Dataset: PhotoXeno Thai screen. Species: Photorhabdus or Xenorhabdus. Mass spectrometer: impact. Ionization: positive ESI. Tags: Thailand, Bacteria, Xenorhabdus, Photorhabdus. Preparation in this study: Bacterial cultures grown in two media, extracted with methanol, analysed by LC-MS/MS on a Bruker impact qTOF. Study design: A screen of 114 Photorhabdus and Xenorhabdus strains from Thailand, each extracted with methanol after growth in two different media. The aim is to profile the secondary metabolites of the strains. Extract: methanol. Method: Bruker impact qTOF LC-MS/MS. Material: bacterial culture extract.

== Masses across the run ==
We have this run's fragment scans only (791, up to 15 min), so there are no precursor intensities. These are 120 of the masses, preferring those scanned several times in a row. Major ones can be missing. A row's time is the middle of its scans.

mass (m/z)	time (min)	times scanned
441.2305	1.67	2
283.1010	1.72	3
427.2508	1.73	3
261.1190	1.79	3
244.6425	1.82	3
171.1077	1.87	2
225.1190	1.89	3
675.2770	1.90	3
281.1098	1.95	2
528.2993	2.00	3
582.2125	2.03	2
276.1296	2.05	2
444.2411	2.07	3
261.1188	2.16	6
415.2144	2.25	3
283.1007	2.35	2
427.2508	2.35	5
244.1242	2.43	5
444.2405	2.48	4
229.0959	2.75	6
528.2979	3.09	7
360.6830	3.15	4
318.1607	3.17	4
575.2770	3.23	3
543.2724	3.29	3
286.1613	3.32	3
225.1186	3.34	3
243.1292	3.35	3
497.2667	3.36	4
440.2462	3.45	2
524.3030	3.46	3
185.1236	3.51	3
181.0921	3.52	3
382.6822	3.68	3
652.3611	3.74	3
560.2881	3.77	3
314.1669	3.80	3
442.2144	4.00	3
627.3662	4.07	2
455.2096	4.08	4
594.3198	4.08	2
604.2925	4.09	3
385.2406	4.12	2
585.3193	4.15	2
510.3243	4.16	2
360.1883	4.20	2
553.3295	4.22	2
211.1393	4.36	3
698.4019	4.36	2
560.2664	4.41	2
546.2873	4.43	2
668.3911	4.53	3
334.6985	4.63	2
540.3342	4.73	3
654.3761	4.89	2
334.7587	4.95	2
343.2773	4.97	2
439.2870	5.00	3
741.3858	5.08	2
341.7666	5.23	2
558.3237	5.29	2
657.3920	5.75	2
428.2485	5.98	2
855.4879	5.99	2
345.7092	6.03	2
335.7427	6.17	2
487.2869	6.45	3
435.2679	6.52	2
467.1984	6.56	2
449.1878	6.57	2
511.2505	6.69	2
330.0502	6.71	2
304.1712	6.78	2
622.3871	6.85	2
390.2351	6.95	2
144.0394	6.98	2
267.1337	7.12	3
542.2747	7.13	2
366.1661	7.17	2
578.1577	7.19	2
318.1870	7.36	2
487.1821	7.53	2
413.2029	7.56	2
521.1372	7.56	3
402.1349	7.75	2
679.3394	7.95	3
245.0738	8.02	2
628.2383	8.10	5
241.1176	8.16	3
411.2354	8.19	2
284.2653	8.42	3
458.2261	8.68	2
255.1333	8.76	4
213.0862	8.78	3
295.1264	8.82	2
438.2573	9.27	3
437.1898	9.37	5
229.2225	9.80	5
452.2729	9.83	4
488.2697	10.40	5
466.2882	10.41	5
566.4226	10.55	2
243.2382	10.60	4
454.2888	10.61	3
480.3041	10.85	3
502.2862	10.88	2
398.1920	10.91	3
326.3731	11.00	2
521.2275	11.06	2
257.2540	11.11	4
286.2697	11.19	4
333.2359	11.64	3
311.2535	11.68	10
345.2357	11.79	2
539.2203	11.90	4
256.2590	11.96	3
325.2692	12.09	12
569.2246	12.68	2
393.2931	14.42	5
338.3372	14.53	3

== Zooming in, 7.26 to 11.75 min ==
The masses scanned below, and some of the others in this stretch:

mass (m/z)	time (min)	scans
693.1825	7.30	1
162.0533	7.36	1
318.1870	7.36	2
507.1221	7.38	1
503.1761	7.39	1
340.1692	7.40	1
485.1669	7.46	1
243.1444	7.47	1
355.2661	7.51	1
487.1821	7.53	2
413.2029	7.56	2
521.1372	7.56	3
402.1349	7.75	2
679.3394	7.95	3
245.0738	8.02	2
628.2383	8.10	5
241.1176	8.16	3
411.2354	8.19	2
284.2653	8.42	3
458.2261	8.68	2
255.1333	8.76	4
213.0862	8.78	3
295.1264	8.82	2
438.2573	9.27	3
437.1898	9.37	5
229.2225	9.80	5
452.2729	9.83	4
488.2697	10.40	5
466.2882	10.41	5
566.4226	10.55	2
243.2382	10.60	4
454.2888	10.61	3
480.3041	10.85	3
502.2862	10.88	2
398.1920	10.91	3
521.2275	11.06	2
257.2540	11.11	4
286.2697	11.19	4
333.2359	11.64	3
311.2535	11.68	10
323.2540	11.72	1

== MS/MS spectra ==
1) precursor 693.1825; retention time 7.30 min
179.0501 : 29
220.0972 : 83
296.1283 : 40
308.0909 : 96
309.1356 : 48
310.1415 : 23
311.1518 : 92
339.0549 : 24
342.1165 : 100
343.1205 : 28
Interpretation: No confident formula. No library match.

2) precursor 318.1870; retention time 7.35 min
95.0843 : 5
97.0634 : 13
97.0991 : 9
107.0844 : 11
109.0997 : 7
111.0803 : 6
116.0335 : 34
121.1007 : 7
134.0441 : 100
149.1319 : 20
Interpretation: Likely formula C15H27NO6 ([M+H]+, ion C15H28NO6+). Class: Carboxylic acids and derivatives.
Candidates for C15H27NO6 [M+H]+, with the chance of each: 3-hydroxyundecanoyl aspartic acid, CCCCCCCCC(O)CC(=O)NC(CC(=O)O)C(=O)O (in silico): 0.19; other: 0.81
Fragment ions: m/z 95.0843 C7H11+; m/z 97.0634 C6H9O+; m/z 97.0991 C7H13+; m/z 107.0844 C8H11+; m/z 109.0997 C8H13+; m/z 111.0803 C7H11O+; m/z 116.0335 C4H6NO3+; m/z 121.1007 C9H13+ loss of C6H15NO6; m/z 134.0441 C4H8NO4+ loss of C11H20O2; m/z 149.1319 C11H17+ loss of C4H11NO6

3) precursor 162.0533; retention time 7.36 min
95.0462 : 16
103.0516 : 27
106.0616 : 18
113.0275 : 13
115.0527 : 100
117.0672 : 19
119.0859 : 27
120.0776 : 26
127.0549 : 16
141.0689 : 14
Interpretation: Ion formula probably C9H8NO2+. Some main peaks are unassigned, so the spectrum may be mixed.

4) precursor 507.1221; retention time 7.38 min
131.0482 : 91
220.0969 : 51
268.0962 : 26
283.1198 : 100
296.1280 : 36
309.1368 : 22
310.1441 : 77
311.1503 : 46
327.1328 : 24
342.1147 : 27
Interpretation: Likely metal adduct ion.

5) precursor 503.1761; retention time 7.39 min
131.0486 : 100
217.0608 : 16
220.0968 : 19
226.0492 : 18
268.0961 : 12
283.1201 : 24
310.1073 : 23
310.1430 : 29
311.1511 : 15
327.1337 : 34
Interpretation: Likely formula C28H26N2O7 ([M+H]+, ion C28H27N2O7+).
Fragment ions: m/z 131.0486 C9H7O+; m/z 217.0608 C11H9N2O3+; m/z 220.0968 C12H14NO3+; m/z 226.0492 C13H8NO3+; m/z 268.0961 C16H14NO3+; m/z 283.1201 C20H15N2+; m/z 310.1073 C18H16NO4+ loss of C10H11NO3; m/z 310.1430 C19H20NO3+ loss of C9H7NO4; m/z 311.1511 C22H19N2+ loss of C6H8O7

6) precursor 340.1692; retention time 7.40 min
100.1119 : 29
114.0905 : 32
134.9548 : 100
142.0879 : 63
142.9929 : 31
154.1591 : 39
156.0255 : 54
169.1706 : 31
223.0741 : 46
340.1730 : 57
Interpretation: Appears at about the same time as scan 2, and together they fit one molecule, C15H27NO6, as [M+H]+ there and [M+Na]+ here. That would make the ion C15H27NNaO6+.
Fragment ions: m/z 100.1119 C6H14N+; m/z 114.0905 C6H12NO+; m/z 142.9929 C3H4NaO5+ loss of C12H23NO; m/z 154.1591 C10H20N+ loss of C5H7NaO6; m/z 156.0255 C4H7NNaO4+ loss of C11H20O2; m/z 340.1730 precursor

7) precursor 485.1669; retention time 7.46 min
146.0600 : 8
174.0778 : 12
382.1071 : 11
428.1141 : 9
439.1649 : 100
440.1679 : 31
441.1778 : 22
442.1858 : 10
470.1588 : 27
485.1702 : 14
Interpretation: Likely formula C28H24N2O6 ([M+H]+, ion C28H25N2O6+).
Fragment ions: m/z 146.0600 C9H8NO+; m/z 382.1071 C24H16NO4+ loss of C4H9NO2; m/z 439.1649 C27H23N2O4+ loss of CH2O2; m/z 441.1778 C27H25N2O4+ loss of CO2; m/z 485.1702 precursor

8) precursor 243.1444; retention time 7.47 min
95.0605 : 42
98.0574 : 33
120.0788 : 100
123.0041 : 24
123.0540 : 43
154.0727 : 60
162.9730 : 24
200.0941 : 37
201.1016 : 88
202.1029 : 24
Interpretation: Fragments with one fitting formula: 95.0605 C5H7N2+. No confident formula. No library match.

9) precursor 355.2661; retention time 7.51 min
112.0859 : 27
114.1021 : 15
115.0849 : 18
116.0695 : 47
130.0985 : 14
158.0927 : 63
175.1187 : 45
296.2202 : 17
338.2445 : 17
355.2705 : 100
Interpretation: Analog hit: Arg-C11:0 | CCCCCCCCCCC(=O)NC(CCCN=C(N)N)C(=O)O | [M+H]+ | delta +12.0000 | +C. Ion C18H35N4O3+, neutral C18H34N4O3. The formula is firmer than the structure.
Fragment ions: m/z 112.0859 C5H10N3+; m/z 114.1021 C5H12N3+; m/z 115.0849 C5H11N2O+; m/z 116.0695 C5H10NO2+; m/z 175.1187 C6H15N4O2+ loss of C12H20O; m/z 296.2202 C17H30NO3+ loss of CH5N3; m/z 338.2445 C18H32N3O3+ loss of NH3; m/z 355.2705 precursor

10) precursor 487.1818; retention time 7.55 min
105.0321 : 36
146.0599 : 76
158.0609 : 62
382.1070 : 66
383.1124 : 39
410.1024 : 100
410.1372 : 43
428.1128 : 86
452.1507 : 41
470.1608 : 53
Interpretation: Likely formula C28H26N2O6 ([M+H]+, ion C28H27N2O6+).
Fragment ions: m/z 105.0321 C7H5O+; m/z 146.0599 C9H8NO+; m/z 158.0609 C10H8NO+; m/z 382.1070 C24H16NO4+ loss of C4H11NO2; m/z 410.1024 C25H16NO5+; m/z 410.1372 C26H20NO4+ loss of C2H7NO2; m/z 428.1128 C25H18NO6+ loss of C3H9N; m/z 452.1507 C28H22NO5+ loss of H2O + NH3; m/z 470.1608 C28H24NO6+ loss of NH3

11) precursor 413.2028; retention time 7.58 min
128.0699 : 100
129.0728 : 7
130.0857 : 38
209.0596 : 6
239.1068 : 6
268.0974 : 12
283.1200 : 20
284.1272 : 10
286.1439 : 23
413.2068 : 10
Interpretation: Candidate ion formulas, none certain: C23H29N2O5+ 0.14. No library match.

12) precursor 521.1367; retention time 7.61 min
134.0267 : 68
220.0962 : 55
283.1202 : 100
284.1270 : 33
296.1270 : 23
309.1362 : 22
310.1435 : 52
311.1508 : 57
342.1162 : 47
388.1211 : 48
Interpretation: Candidate ion formulas, none certain: C15H31N4O12P2+ 0.14. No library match.

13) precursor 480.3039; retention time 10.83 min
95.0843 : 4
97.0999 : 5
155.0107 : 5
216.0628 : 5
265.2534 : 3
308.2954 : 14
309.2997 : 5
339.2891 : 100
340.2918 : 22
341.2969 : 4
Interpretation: lysophosphatidylethanolamine; LPE 18:1; C23H46NO7P; [M+H]+.
Fragment ions: m/z 95.0843 C7H11+; m/z 97.0999 C7H13+; m/z 308.2954 C20H38NO+ loss of C3H9O6P; m/z 339.2891 C21H39O3+ loss of C2H8NO4P

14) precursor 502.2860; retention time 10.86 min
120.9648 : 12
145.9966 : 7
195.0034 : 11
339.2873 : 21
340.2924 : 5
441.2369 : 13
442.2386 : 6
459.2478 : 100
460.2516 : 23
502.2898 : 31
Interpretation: Comes out with scan 13, and the two masses fit one molecule, C23H46NO7P, as [M+H]+ there and [M+Na]+ here. The ion is then C23H46NNaO7P+.
Fragment ions: m/z 145.9966 C2H6NNaO3P+; m/z 441.2369 C21H39NaO6P+ loss of C2H7NO; m/z 459.2478 C21H41NaO7P+ loss of C2H5N; m/z 502.2898 precursor

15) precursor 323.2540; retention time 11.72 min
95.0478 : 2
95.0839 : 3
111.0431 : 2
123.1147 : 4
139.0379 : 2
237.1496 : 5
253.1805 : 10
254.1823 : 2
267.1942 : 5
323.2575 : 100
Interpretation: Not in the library, but it fragments like Photopyrone E (CCCCCCCCCCc1c(O)cc(CC(C)C)oc1=O) offset by +14.0157 = +CH2. Ion C20H35O3+, neutral C20H34O3. Treat the relationship as a lead only.
Fragment ions: m/z 95.0478 C6H7O+; m/z 95.0839 C7H11+; m/z 111.0431 C6H7O2+; m/z 123.1147 C9H15+; m/z 139.0379 C7H7O3+ loss of C13H28; m/z 237.1496 C14H21O3+ loss of C6H14; m/z 253.1805 C15H25O3+ loss of C5H10; m/z 267.1942 C16H27O3+ loss of C4H8; m/z 323.2575 precursor

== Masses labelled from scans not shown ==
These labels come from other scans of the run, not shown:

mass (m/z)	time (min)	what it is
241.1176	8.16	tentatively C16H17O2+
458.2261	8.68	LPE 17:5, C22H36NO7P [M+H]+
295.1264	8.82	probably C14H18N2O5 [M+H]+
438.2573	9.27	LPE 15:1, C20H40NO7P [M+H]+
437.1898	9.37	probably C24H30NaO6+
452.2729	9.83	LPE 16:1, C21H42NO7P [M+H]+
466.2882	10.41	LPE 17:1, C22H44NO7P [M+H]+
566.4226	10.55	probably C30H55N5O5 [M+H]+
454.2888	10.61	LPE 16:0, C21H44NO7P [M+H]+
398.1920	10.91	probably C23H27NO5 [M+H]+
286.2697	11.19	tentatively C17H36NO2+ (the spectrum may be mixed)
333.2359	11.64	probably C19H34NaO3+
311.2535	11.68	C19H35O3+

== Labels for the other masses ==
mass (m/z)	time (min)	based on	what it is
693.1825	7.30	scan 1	no label
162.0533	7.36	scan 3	tentatively C9H8NO2+ (the spectrum may be mixed)
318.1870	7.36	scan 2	probably C15H27NO6 [M+H]+
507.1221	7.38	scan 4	probably a metal adduct ion
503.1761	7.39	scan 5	probably C28H26N2O7 [M+H]+
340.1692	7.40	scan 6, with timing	probably [M+Na]+ of the molecule that gives 318.1870 (C15H27NO6)
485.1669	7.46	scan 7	probably C28H24N2O6 [M+H]+
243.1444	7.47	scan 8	no label
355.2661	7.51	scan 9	probably C18H34N4O3 [M+H]+
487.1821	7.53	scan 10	probably C28H26N2O6 [M+H]+
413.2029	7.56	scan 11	no label
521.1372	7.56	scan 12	no label
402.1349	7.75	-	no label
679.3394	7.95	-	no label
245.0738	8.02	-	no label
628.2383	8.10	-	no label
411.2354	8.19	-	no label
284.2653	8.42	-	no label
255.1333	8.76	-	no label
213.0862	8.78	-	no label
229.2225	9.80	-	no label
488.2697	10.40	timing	probably [M+Na]+ of the molecule that gives 466.2882 (LPE 17:1)
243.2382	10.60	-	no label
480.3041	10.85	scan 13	LPE 18:1, C23H46NO7P [M+H]+
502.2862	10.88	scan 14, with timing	probably [M+Na]+ of the molecule that gives 480.3041 (LPE 18:1)
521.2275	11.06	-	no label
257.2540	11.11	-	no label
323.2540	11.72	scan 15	C20H35O3+

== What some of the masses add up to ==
- At 7.36 min, 2 masses probably come from one molecule, C15H27NO6: 318.1870 [M+H]+ and 340.1692 [M+Na]+.
- At 10.41 min, 2 masses probably come from one molecule, LPE 17:1 (C22H44NO7P): 466.2882 [M+H]+ and 488.2697 [M+Na]+.
- At 10.85 min, 2 masses probably come from one molecule, LPE 18:1 (C23H46NO7P): 480.3041 [M+H]+ and 502.2862 [M+Na]+.